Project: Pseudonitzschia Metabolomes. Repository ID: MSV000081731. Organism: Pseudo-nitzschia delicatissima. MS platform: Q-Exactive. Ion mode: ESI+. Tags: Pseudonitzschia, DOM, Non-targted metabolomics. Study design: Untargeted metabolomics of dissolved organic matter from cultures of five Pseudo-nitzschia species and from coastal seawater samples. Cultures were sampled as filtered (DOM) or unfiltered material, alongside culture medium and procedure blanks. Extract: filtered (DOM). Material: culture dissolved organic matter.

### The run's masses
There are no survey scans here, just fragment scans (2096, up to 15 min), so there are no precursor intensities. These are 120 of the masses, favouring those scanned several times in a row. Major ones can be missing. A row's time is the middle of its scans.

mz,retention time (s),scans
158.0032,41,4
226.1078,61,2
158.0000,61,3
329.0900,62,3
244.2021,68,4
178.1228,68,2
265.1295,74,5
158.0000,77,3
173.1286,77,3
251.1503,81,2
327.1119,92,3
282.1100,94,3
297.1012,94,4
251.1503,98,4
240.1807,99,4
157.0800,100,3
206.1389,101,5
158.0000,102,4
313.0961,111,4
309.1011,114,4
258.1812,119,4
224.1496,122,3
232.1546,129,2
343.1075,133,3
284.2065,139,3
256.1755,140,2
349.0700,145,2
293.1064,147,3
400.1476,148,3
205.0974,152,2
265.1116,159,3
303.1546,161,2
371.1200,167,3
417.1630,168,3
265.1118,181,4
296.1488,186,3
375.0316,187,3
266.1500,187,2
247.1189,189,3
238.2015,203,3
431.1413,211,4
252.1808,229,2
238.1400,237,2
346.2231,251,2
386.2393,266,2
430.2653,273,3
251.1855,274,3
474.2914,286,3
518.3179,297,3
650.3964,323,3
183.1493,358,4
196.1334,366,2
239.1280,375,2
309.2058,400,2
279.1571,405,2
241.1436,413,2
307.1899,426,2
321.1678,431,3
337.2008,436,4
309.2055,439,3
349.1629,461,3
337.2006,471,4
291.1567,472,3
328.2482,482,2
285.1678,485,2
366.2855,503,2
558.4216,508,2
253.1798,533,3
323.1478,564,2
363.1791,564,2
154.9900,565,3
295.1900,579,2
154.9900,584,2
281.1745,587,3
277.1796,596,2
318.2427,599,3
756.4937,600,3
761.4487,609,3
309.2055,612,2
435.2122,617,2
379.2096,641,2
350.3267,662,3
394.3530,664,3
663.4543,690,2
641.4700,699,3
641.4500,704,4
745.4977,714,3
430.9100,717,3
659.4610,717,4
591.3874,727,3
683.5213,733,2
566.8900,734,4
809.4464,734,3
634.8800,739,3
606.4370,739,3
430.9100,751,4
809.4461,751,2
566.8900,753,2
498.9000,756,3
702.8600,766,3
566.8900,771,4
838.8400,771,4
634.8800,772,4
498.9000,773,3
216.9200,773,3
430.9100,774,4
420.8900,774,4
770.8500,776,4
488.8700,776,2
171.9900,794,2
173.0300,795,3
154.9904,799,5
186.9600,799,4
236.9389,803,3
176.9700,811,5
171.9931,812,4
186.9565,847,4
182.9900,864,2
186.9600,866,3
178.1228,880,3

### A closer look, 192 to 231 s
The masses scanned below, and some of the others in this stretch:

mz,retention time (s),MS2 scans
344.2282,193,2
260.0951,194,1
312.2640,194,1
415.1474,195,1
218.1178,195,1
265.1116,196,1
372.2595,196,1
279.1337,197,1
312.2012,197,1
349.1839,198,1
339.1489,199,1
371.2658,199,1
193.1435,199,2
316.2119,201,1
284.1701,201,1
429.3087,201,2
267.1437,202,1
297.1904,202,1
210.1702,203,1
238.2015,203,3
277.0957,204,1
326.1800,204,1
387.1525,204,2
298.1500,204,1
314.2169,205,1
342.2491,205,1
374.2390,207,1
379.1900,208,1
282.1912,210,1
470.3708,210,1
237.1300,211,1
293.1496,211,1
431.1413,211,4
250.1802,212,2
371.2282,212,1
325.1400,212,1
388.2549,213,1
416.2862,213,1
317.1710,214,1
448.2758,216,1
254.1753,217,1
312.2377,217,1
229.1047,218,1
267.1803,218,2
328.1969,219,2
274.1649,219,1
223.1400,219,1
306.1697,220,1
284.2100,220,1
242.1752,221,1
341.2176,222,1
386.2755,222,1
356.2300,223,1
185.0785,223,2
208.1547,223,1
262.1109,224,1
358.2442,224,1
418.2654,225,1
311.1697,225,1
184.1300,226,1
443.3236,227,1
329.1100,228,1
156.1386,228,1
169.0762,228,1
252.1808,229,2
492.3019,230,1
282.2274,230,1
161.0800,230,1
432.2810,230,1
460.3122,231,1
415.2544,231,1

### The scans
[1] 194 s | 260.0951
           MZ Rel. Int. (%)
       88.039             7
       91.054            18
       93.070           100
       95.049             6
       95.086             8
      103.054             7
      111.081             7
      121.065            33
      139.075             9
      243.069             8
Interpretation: The ion is C11H18NO4S+. Confidence 1.00. Class: Carboxylic acids and derivatives.
Peak formulas, by exact mass: m/z 88.039 C3H6NO2+ (loss of C8H12O2S) | m/z 91.054 C7H7+ (loss of C4H11NO4S) | m/z 93.070 C7H9+ (loss of C4H9NO4S) | m/z 95.049 C6H7O+ (loss of C5H11NO3S) | m/z 95.086 C7H11+ (loss of C4H7NO4S) | m/z 103.054 C8H7+ | m/z 111.081 C7H11O+ (loss of C4H7NO3S) | m/z 121.065 C8H9O+ (loss of C3H9NO3S) | m/z 139.075 C8H11O2+ (loss of C3H7NO2S) | m/z 243.069 C11H15O4S+ (loss of NH3)

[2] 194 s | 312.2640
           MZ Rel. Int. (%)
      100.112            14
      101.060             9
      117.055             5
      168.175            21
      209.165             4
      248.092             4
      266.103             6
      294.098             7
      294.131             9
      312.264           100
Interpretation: The ion is C17H34N3O2+. This scan alone may not settle the call.

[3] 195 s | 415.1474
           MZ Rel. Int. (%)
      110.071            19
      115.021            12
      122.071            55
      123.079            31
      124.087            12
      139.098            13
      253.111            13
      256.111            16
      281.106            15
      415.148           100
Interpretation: Candidate ion formulas, none certain: C17H27N4O4S2+, score 0.16. Small ions: 139.098 C6H11N4+, 124.087 C6H10N3+, 122.071 C6H8N3+, 110.071 C5H8N3+. Often a marker: 110.071 (histidine immonium); isomers are possible.

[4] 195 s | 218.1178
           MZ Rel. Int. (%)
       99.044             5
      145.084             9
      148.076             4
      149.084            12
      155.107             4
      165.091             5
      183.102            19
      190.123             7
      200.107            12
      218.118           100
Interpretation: The ion is C13H16NO2+. Confidence 0.99.
Peak formulas, by exact mass: m/z 99.044 C5H7O2+ (loss of C8H9N) | m/z 148.076 C9H10NO+ (loss of C4H6O) | m/z 149.084 C9H11NO+• | m/z 165.091 C10H13O2+ (loss of C3H3N) | m/z 190.123 C12H16NO+ (loss of CO) | m/z 200.107 C13H14NO+ (loss of H2O) | m/z 218.118 C13H16NO2+ precursor

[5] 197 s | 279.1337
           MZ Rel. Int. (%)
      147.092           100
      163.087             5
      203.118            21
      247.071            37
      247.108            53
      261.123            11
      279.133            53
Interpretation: Tentatively alpha-ribazole, Cc1cc2ncn(C3OC(CO)C(O)C3O)c2cc1C (C14H18N2O4, [M+H]+). Confidence 0.67. Class: Nucleoside and nucleotide analogues.
Candidates for C14H18N2O4 [M+H]+, with the chance of each: 0.67 alpha-ribazole, Cc1cc2ncn(C3OC(CO)C(O)C3O)c2cc1C | 0.33 none of these
Peak formulas, by exact mass: m/z 147.092 C9H11N2+ (loss of C5H8O4) | m/z 163.087 C9H11N2O+ (loss of C5H8O3) | m/z 203.118 C12H15N2O+ (loss of C2H4O3) | m/z 247.108 C13H15N2O3+ (loss of CH4O) | m/z 279.133 C14H19N2O4+ precursor

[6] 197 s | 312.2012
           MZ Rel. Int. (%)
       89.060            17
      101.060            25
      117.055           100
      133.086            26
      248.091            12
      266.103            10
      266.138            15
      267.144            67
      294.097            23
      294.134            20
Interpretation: C13H30NO7+; most likely C13H26O7 as [M+NH4]+. No structure assigned. Confidence 0.75.
Peak formulas, by exact mass: m/z 89.060 C4H9O2+ | m/z 101.060 C5H9O2+ | m/z 117.055 C5H9O3+ | m/z 133.086 C6H13O3+ (loss of C7H17NO4) | m/z 267.144 C11H23O7+ (loss of C2H7N)

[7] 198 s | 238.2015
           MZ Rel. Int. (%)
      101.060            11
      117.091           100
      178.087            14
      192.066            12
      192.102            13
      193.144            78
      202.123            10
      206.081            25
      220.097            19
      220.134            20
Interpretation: Ion formula probably C11H28NO4+. Confidence 0.55.
Peak formulas, by exact mass: m/z 101.060 C5H9O2+ | m/z 117.091 C6H13O2+ | m/z 193.144 C9H21O4+ (loss of C2H7N)

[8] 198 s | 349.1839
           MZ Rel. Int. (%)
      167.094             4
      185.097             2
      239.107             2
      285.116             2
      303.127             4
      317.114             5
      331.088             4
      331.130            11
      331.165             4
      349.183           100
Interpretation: The ion is C14H30NaO8+. This ion alone may not settle the call.

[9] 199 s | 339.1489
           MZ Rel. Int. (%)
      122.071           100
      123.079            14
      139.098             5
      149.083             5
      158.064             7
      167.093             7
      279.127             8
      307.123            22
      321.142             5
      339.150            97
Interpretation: Ion formula probably C15H23N4O3S+. Confidence 0.51.
Peak formulas, by exact mass: m/z 122.071 C6H8N3+ | m/z 123.079 C6H9N3+• | m/z 139.098 C6H11N4+ | m/z 149.083 C7H9N4+ (loss of C8H14O3S) | m/z 158.064 C7H12NOS+ (loss of C8H11N3O2) | m/z 167.093 C7H11N4O+ (loss of C8H12O2S) | m/z 279.127 C13H19N4OS+ (loss of C2H4O2) | m/z 307.123 C14H19N4O2S+ (loss of CH4O) | m/z 339.150 C15H23N4O3S+ precursor

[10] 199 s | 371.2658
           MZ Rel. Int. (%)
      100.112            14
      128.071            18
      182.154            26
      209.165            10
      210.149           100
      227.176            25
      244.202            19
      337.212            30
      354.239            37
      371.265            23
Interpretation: Likely N'-[6-[(6-amino-6-oxohexanoyl)amino]hexyl]hexanediamide, NC(=O)CCCCC(=O)NCCCCCCNC(=O)CCCCC(N)=O (C18H34N4O4, [M+H]+). Confidence 0.76.
Candidates for C18H34N4O4 [M+H]+, with the chance of each: 0.76 N'-[6-[(6-amino-6-oxohexanoyl)amino]hexyl]hexanediamide, NC(=O)CCCCC(=O)NCCCCCCNC(=O)CCCCC(N)=O | 0.24 none of these
Peak formulas, by exact mass: m/z 100.112 C6H14N+ | m/z 128.071 C6H10NO2+ (piece *C(=O)CCCCC(N)=O) | m/z 182.154 C11H20NO+ (loss of C7H15N3O3) | m/z 209.165 C12H21N2O+ (loss of C6H14N2O3) | m/z 210.149 C12H20NO2+ (loss of C6H15N3O2) | m/z 227.176 C12H23N2O2+ (piece *CCCCCCNC(=O)CCCCC(N)=O) | m/z 244.202 C12H26N3O2+ (piece *NCCCCCCNC(=O)CCCCC(N)=O) | m/z 354.239 C18H32N3O4+ (loss of NH3) | m/z 371.265 C18H35N4O4+ precursor

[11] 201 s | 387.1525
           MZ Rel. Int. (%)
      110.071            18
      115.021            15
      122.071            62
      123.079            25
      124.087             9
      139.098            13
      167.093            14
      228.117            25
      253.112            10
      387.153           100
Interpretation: Candidate ion formulas, none certain: C16H27N4O3S2+, score 0.09. Small ions: 167.093 C7H11N4O+, 139.098 C6H11N4+, 124.087 C6H10N3+, 122.071 C6H8N3+, 110.071 C5H8N3+. Often a marker: 110.071 (histidine immonium); isomers are possible.

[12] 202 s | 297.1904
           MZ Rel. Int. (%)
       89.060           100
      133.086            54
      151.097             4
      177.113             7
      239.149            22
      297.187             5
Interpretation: Level 3: related to the [M+H]+ ion of Tetraethyleneglycol monobutyl ether, CCCCOCCOCCOCCOCCO, with +CH2O2 (+46.0055 Da). That gives C13H28O7 ([M+H]+). The link is tentative.
Peak formulas, by exact mass: m/z 89.060 C4H9O2+ | m/z 133.086 C6H13O3+ (loss of C7H16O4) | m/z 151.097 C6H15O4+ (loss of C7H14O3) | m/z 177.113 C8H17O4+ (loss of C5H12O3)

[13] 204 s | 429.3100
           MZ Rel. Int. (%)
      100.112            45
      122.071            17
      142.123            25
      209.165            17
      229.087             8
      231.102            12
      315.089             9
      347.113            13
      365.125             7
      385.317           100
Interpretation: Small ions: 142.123 C8H16NO+, 122.071 C6H8N3+, 100.112 C6H14N+.

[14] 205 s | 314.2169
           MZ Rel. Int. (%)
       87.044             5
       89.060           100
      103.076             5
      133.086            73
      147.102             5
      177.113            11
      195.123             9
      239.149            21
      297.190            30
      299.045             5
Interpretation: Comes out with scan 12, and together they fit one molecule, C13H28O7, as [M+H]+ there and [M+NH4]+ here. That would make the ion C13H32NO7+.
Peak formulas, by exact mass: m/z 87.044 C4H7O2+ | m/z 89.060 C4H9O2+ | m/z 103.076 C5H11O2+ | m/z 133.086 C6H13O3+ | m/z 147.102 C7H15O3+ | m/z 195.123 C8H19O5+ (loss of C5H13NO2) | m/z 239.149 C10H23O6+ (loss of C3H9NO) | m/z 297.190 C13H29O7+ (loss of NH3)

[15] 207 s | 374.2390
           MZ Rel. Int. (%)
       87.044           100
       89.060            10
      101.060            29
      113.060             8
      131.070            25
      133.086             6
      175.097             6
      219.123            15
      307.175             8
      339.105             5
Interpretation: Ion formula probably C15H36NO9+. Confidence 0.66.
Candidates for C15H32O9 [M+NH4]+, with the chance of each: 0.41 COC(O)COCCOCCOCCOCCOCCOCCO | 0.59 none of these
Peak formulas, by exact mass: m/z 87.044 C4H7O2+ | m/z 89.060 C4H9O2+ | m/z 101.060 C5H9O2+ | m/z 113.060 C6H9O2+ | m/z 131.070 C6H11O3+ | m/z 133.086 C6H13O3+ | m/z 175.097 C8H15O4+ | m/z 307.175 C14H27O7+

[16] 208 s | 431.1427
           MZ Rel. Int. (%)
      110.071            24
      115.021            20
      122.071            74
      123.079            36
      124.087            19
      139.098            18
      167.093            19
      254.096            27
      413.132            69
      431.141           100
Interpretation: Candidate ion formulas, none certain: C17H27N4O5S2+, score 0.09. Neutral losses: H2O to 413.132. Small ions: 167.093 C7H11N4O+, 139.098 C6H11N4+, 124.087 C6H10N3+, 122.071 C6H8N3+, 110.071 C5H8N3+. Often a marker: 110.071 (histidine immonium); isomers are possible.

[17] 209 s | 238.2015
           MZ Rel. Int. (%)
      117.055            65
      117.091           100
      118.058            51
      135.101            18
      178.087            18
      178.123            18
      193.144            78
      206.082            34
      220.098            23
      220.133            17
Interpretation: C11H28NO4+; most likely C11H24O4 as [M+NH4]+. No structure assigned. This scan alone may not settle the call. Confidence 0.81.
Peak formulas, by exact mass: m/z 117.055 C5H9O3+ | m/z 117.091 C6H13O2+ | m/z 135.101 C6H15O3+ (loss of C5H13NO) | m/z 193.144 C9H21O4+ (loss of C2H7N)

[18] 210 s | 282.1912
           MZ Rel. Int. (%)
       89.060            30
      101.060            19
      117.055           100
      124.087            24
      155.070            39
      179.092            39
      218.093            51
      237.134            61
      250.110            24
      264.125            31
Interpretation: Ion formula probably C12H28NO6+. This scan alone may not settle the call. Confidence 0.85.
Candidates for C12H24O6 [M+NH4]+, with the chance of each: 0.35 18-Crown-6, C1COCCOCCOCCOCCOCCO1 | 0.65 none of these
Peak formulas, by exact mass: m/z 89.060 C4H9O2+ (loss of C8H19NO4) | m/z 101.060 C5H9O2+ | m/z 117.055 C5H9O3+ | m/z 155.070 C8H11O3+ | m/z 179.092 C7H15O5+ (loss of C5H13NO) | m/z 237.134 C10H21O6+ (loss of C2H7N)

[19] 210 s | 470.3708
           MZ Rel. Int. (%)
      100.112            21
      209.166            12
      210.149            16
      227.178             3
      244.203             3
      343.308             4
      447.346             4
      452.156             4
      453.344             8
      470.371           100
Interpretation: Ion formula probably C24H48N5O4+. Confidence 0.80.
Peak formulas, by exact mass: m/z 100.112 C6H14N+ | m/z 209.166 C12H21N2O+ | m/z 210.149 C12H20NO2+ | m/z 244.203 C12H26N3O2+ | m/z 343.308 C18H39N4O2+ (loss of C6H9NO2) | m/z 453.344 C24H45N4O4+ (loss of NH3) | m/z 470.371 C24H48N5O4+ precursor

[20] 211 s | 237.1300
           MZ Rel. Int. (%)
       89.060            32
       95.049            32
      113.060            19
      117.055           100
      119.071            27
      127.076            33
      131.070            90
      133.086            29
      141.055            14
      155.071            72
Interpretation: Small ions: 95.049 C6H7O+.

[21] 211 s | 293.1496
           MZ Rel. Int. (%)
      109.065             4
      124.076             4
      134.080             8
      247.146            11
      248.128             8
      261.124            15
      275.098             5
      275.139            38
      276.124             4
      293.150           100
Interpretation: C15H21N2O4+; most likely C15H20N2O4 as [M+H]+. No structure assigned. This scan alone may not settle the call. Confidence 0.74.
Candidates for C15H20N2O4 [M+H]+, with the chance of each: 0.06 Bripiodionen, CC(C)C1OC(=C2C(=O)C(CC(N)=O)N=C2O)C=CC1C | 0.04 Fusarochromanone, CC1(C)CC(=O)c2c(ccc(C(=O)CC(N)CO)c2N)O1 | 0.90 none of these
Peak formulas, by exact mass: m/z 109.065 C7H9O+ (loss of C8H12N2O3) | m/z 124.076 C7H10NO+ (loss of C8H11NO3) | m/z 134.080 C5H12NO3+ (loss of C10H9NO) | m/z 248.128 C14H18NO3+ (loss of CH3NO) | m/z 261.124 C14H17N2O3+ (loss of CH4O) | m/z 275.139 C15H19N2O3+ (loss of H2O) | m/z 276.124 C15H18NO4+ (loss of NH3) | m/z 293.150 C15H21N2O4+ precursor

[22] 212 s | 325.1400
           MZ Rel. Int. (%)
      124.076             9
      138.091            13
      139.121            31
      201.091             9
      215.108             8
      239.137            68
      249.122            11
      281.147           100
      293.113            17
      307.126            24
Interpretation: Ion formula probably C15H21N2O6+. This scan alone may not settle the call.

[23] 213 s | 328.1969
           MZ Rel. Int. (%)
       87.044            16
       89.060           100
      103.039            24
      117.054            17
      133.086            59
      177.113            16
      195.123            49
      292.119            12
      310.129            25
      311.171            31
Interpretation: Tentatively O=COCCOCCOCCOCCOCCOCCO or a related isomer (C13H26O8, [M+NH4]+). Confidence 0.51.
Candidates for C13H26O8 [M+NH4]+, with the chance of each: 0.35 O=COCCOCCOCCOCCOCCOCCO | 0.04 COC(=O)COCCOCCOCCOCCOCCO | 0.61 none of these
Peak formulas, by exact mass: m/z 87.044 C4H7O2+ | m/z 89.060 C4H9O2+ | m/z 103.039 C4H7O3+ | m/z 117.054 C5H9O3+ | m/z 133.086 C6H13O3+ (loss of C7H17NO5) | m/z 177.113 C8H17O4+ (loss of C5H13NO4) | m/z 195.123 C8H19O5+ (loss of C5H11NO3) | m/z 311.171 C13H27O8+ (loss of NH3)

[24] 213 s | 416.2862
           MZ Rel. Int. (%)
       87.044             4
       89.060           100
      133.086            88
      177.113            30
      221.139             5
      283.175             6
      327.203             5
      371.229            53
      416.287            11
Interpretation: C18H42NO9+; most likely C18H38O9 as [M+NH4]+. No structure assigned. Confidence 0.84. Class: Organooxygen compounds.
Candidates for C18H38O9 [M+NH4]+, with the chance of each: 0.41 3,6,9,12,15,18,21,24-octaoxahexacosan-1-ol, CCOCCOCCOCCOCCOCCOCCOCCOCCO | 0.59 none of these
Peak formulas, by exact mass: m/z 87.044 C4H7O2+ | m/z 89.060 C4H9O2+ | m/z 133.086 C6H13O3+ | m/z 177.113 C8H17O4+ | m/z 221.139 C10H21O5+ | m/z 283.175 C12H27O7+ (loss of C6H15NO2) | m/z 327.203 C14H31O8+ (loss of C4H11NO) | m/z 371.229 C16H35O9+ (loss of C2H7N) | m/z 416.287 C18H42NO9+ precursor

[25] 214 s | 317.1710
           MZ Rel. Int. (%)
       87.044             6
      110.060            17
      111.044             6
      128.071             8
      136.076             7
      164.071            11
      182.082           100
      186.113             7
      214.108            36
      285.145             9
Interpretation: C14H25N2O6+; most likely C14H24N2O6 as [M+H]+. No structure assigned. Confidence 0.95.
Candidates for C14H24N2O6 [M+H]+, with the chance of each: 0.19 4-{5-[(3-carboxypropyl)carbamoyl]pentanamido}butanoic acid, O=C(O)CCCNC(=O)CCCCC(=O)NCCCC(=O)O | 0.15 COC(=O)CCNC(=O)CCCCC(=O)NCCC(=O)OC (in silico) | 0.66 none of these
Peak formulas, by exact mass: m/z 87.044 C4H7O2+ | m/z 110.060 C6H8NO+ | m/z 111.044 C6H7O2+ | m/z 128.071 C6H10NO2+ (loss of C8H15NO4) | m/z 136.076 C8H10NO+ (loss of C6H15NO5) | m/z 164.071 C9H10NO2+ | m/z 182.082 C9H12NO3+ (loss of C5H13NO3) | m/z 186.113 C9H16NO3+ (loss of C5H9NO3) | m/z 214.108 C10H16NO4+ (loss of C4H9NO2) | m/z 285.145 C13H21N2O5+ (loss of CH4O)

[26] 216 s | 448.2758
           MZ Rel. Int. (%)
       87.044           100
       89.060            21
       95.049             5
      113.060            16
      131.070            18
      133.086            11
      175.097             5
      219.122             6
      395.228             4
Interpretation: Ion formula probably C18H42NO11+. Confidence 0.66.
Peak formulas, by exact mass: m/z 87.044 C4H7O2+ | m/z 89.060 C4H9O2+ | m/z 95.049 C6H7O+ | m/z 113.060 C6H9O2+ | m/z 131.070 C6H11O3+ | m/z 133.086 C6H13O3+ | m/z 175.097 C8H15O4+ | m/z 219.122 C10H19O5+ | m/z 395.228 C18H35O9+ (loss of 2 H2O + NH3)

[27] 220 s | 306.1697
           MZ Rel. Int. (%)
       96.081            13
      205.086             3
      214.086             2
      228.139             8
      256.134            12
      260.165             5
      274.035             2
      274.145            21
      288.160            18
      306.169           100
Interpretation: C17H24NO4+; most likely C17H23NO4 as [M+H]+. No structure assigned. Confidence 0.89.
Peak formulas, by exact mass: m/z 96.081 C6H10N+ | m/z 205.086 C12H13O3+ (loss of C5H11NO) | m/z 228.139 C15H18NO+ (loss of C2H6O3) | m/z 256.134 C16H18NO2+ | m/z 260.165 C16H22NO2+ (loss of CH2O2) | m/z 274.145 C16H20NO3+ (loss of CH4O) | m/z 288.160 C17H22NO3+ (loss of H2O) | m/z 306.169 C17H24NO4+ precursor

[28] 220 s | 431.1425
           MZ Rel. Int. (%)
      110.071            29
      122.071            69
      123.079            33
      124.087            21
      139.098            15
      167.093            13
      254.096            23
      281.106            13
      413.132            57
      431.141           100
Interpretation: Candidate ion formulas, none certain: C17H19N8O6+, score 0.38; C17H27N4O5S2+, score 0.23. Neutral losses: H2O to 413.132. Small ions: 139.098 C6H11N4+, 124.087 C6H10N3+, 122.071 C6H8N3+, 110.071 C5H8N3+. Often a marker: 110.071 (histidine immonium); isomers are possible.

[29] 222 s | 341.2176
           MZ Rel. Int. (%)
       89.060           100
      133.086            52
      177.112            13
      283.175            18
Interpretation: C15H33O8+; most likely C15H32O8 as [M+H]+. No structure assigned. Confidence 0.97. Class: Organooxygen compounds.
Candidates for C15H32O8 [M+H]+, with the chance of each: 0.26 CC(O)COCCOCCOCCOCCOCCOCCO | 0.21 COCCOCCOCCOCCOCCOCCOCCO | 0.10 OCCCOCCOCCOCCOCCOCCOCCO | 0.08 CC(CO)OCCOCCOCCOCCOCCOCCO (in silico) | 0.35 none of these
Peak formulas, by exact mass: m/z 89.060 C4H9O2+ | m/z 133.086 C6H13O3+ | m/z 177.112 C8H17O4+ (loss of C7H16O4) | m/z 283.175 C12H27O7+ (loss of C3H6O)

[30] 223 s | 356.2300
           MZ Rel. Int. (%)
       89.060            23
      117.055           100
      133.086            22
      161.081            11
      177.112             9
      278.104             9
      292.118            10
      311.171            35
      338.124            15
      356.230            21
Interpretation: C15H34NO8+; most likely C15H30O8 as [M+NH4]+. No structure assigned. Confidence 0.94.
Peak formulas, by exact mass: m/z 89.060 C4H9O2+ | m/z 117.055 C5H9O3+ | m/z 133.086 C6H13O3+ | m/z 161.081 C7H13O4+ | m/z 177.112 C8H17O4+ (loss of C7H17NO4) | m/z 311.171 C13H27O8+ (loss of C2H7N) | m/z 356.230 C15H34NO8+ precursor

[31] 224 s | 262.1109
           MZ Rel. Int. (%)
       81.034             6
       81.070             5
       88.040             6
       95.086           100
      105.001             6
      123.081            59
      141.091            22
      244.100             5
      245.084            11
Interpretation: The ion is C11H20NO4S+. Confidence 0.98. Class: Carboxylic acids and derivatives.
Peak formulas, by exact mass: m/z 81.034 C5H5O+ (loss of C6H15NO3S) | m/z 81.070 C6H9+ (loss of C5H11NO4S) | m/z 88.040 C3H6NO2+ (loss of C8H14O2S) | m/z 95.086 C7H11+ (loss of C4H9NO4S) | m/z 105.001 C3H5O2S+ (loss of C8H15NO2) | m/z 123.081 C8H11O+ (loss of C3H9NO3S) | m/z 141.091 C8H13O2+ (loss of C3H7NO2S) | m/z 244.100 C11H18NO3S+ (loss of H2O) | m/z 245.084 C11H17O4S+ (loss of NH3)

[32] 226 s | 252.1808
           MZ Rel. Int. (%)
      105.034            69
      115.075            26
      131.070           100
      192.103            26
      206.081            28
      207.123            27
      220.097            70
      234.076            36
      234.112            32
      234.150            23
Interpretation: Neutral losses: C2H7N to 207.123.

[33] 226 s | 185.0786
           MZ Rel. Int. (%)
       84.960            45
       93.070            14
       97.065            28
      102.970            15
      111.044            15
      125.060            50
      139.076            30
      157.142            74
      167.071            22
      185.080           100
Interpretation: The ion is C7H14NaO4+. This ion alone may not settle the call.

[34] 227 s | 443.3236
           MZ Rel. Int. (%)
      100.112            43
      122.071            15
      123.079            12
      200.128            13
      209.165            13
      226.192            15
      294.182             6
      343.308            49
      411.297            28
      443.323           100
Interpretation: C22H43N4O5+; most likely C22H42N4O5 as [M+H]+. No structure assigned. Confidence 0.88. Class: Carboxylic acids and derivatives. This scan alone may not settle the call.
Candidates for C22H42N4O5 [M+H]+, with the chance of each: 0.13 COC(=O)CC(=O)NCCCCCCNC(=O)CCCCC(=O)NCCCCCCN (in silico) | 0.87 none of these
Peak formulas, by exact mass: m/z 100.112 C6H14N+ | m/z 122.071 C6H8N3+ | m/z 123.079 C6H9N3+• | m/z 200.128 C10H18NO3+ | m/z 209.165 C12H21N2O+ | m/z 226.192 C12H24N3O+ | m/z 343.308 C18H39N4O2+ (loss of C4H4O3) | m/z 411.297 C21H39N4O4+ (loss of CH4O) | m/z 443.323 C22H43N4O5+ precursor

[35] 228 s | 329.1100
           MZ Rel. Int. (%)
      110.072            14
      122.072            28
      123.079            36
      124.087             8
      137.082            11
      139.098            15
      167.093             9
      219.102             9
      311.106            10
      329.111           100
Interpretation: Small ions: 139.098 C6H11N4+, 137.082 C6H9N4+, 124.087 C6H10N3+, 122.072 C6H8N3+, 110.072 C5H8N3+. Often a marker: 110.072 (histidine immonium); isomers are possible.

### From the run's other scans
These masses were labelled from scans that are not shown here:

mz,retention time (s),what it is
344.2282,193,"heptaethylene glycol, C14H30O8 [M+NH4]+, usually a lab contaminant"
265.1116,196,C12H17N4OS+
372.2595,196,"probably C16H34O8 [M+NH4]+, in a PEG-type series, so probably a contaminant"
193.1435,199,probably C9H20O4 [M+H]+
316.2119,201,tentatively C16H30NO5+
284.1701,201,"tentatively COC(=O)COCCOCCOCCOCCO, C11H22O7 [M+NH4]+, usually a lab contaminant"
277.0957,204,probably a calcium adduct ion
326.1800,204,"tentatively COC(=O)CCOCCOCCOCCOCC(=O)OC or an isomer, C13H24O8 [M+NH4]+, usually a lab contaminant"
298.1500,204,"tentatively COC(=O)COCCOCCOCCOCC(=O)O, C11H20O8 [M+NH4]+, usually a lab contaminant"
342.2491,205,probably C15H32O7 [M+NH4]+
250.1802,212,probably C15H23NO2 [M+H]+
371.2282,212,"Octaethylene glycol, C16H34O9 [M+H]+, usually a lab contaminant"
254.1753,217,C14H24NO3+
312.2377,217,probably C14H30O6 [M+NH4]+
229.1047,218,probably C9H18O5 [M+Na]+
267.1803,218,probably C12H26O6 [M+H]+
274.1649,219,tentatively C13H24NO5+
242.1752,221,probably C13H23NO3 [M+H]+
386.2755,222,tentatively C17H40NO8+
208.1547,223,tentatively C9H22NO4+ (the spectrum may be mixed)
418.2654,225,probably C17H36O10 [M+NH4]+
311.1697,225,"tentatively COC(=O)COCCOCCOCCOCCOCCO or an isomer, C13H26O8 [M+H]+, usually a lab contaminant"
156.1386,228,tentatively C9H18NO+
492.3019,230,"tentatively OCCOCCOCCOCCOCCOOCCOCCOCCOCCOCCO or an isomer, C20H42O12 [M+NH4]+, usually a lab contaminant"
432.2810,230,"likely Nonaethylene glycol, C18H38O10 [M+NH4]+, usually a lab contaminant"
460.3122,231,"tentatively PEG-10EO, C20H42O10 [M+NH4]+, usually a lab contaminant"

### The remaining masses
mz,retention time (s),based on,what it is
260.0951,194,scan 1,C11H18NO4S+
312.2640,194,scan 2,probably C17H34N3O2+
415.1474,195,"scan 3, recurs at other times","not assigned (perhaps background, or a peak's tail)"
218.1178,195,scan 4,C13H16NO2+
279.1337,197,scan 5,"tentatively alpha-ribazole, C14H18N2O4 [M+H]+"
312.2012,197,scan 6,probably C13H26O7 [M+NH4]+
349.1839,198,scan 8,probably C14H30NaO8+
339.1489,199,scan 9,tentatively C15H23N4O3S+
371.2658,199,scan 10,"likely N'-[6-[(6-amino-6-oxohexanoyl)amino]hexyl]hexanediamide, C18H34N4O4 [M+H]+, usually a lab contaminant"
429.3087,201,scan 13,not assigned
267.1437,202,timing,"probably [M+H]+ of the molecule that gives 284.1701 (tentatively COC(=O)COCCOCCOCCOCCO), usually a lab contaminant"
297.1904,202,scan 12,"probably C13H28O7 [M+H]+, in a PEG-type series, so probably a contaminant"
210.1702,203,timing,probably [M+NH4]+ of the molecule that gives 193.1435 (C9H20O4)
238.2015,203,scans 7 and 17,probably C11H24O4 [M+NH4]+
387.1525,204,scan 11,not assigned
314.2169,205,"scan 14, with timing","probably [M+NH4]+ of the molecule that gives 297.1904 (C13H28O7), in a PEG-type series, so probably a contaminant"
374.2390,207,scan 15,tentatively C15H36NO9+
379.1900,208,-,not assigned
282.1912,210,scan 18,tentatively C12H28NO6+
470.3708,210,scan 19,tentatively C24H48N5O4+
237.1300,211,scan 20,not assigned
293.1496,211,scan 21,probably C15H20N2O4 [M+H]+
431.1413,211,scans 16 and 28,not assigned
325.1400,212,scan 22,tentatively C15H21N2O6+
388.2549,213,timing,"probably [M+NH4]+ of the molecule that gives 371.2282 (Octaethylene glycol), usually a lab contaminant"
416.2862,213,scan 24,"probably C18H38O9 [M+NH4]+, in a PEG-type series, so probably a contaminant"
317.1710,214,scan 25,probably C14H24N2O6 [M+H]+
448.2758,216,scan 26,tentatively C18H42NO11+
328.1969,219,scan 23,"tentatively O=COCCOCCOCCOCCOCCOCCO or an isomer, C13H26O8 [M+NH4]+, usually a lab contaminant"
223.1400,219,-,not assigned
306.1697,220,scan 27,probably C17H23NO4 [M+H]+
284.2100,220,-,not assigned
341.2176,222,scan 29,"probably C15H32O8 [M+H]+, in a PEG-type series, so probably a contaminant"
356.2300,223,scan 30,probably C15H30O8 [M+NH4]+
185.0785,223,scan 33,probably C7H14NaO4+
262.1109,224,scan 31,C11H20NO4S+
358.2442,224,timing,"probably [M+NH4]+ of the molecule that gives 341.2176 (C15H32O8), in a PEG-type series, so probably a contaminant"
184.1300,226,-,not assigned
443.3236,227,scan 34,probably C22H42N4O5 [M+H]+
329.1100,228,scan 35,not assigned
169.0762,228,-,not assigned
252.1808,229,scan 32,not assigned
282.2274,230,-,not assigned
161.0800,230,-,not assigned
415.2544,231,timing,"probably [M+H]+ of the molecule that gives 432.2810 (likely Nonaethylene glycol), usually a lab contaminant"

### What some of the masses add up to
- At 199 s, 2 masses probably come from one molecule, C9H20O4: 193.1435 [M+H]+ and 210.1702 [M+NH4]+.
- At 201 s, 2 masses probably come from one molecule, tentatively COC(=O)COCCOCCOCCOCCO (C11H22O7), usually a lab contaminant: 284.1701 [M+NH4]+ and 267.1437 [M+H]+.
- At 202 s, 2 masses probably come from one molecule, C13H28O7, in a PEG-type series, so probably a contaminant: 297.1904 [M+H]+ and 314.2169 [M+NH4]+.
- At 212 s, 2 masses probably come from one molecule, Octaethylene glycol (C16H34O9), usually a lab contaminant: 371.2282 [M+H]+ and 388.2549 [M+NH4]+.
- At 222 s, 2 masses probably come from one molecule, C15H32O8, in a PEG-type series, so probably a contaminant: 341.2176 [M+H]+ and 358.2442 [M+NH4]+.
- At 230 s, 2 masses probably come from one molecule, likely Nonaethylene glycol (C18H38O10), usually a lab contaminant: 432.2810 [M+NH4]+ and 415.2544 [M+H]+.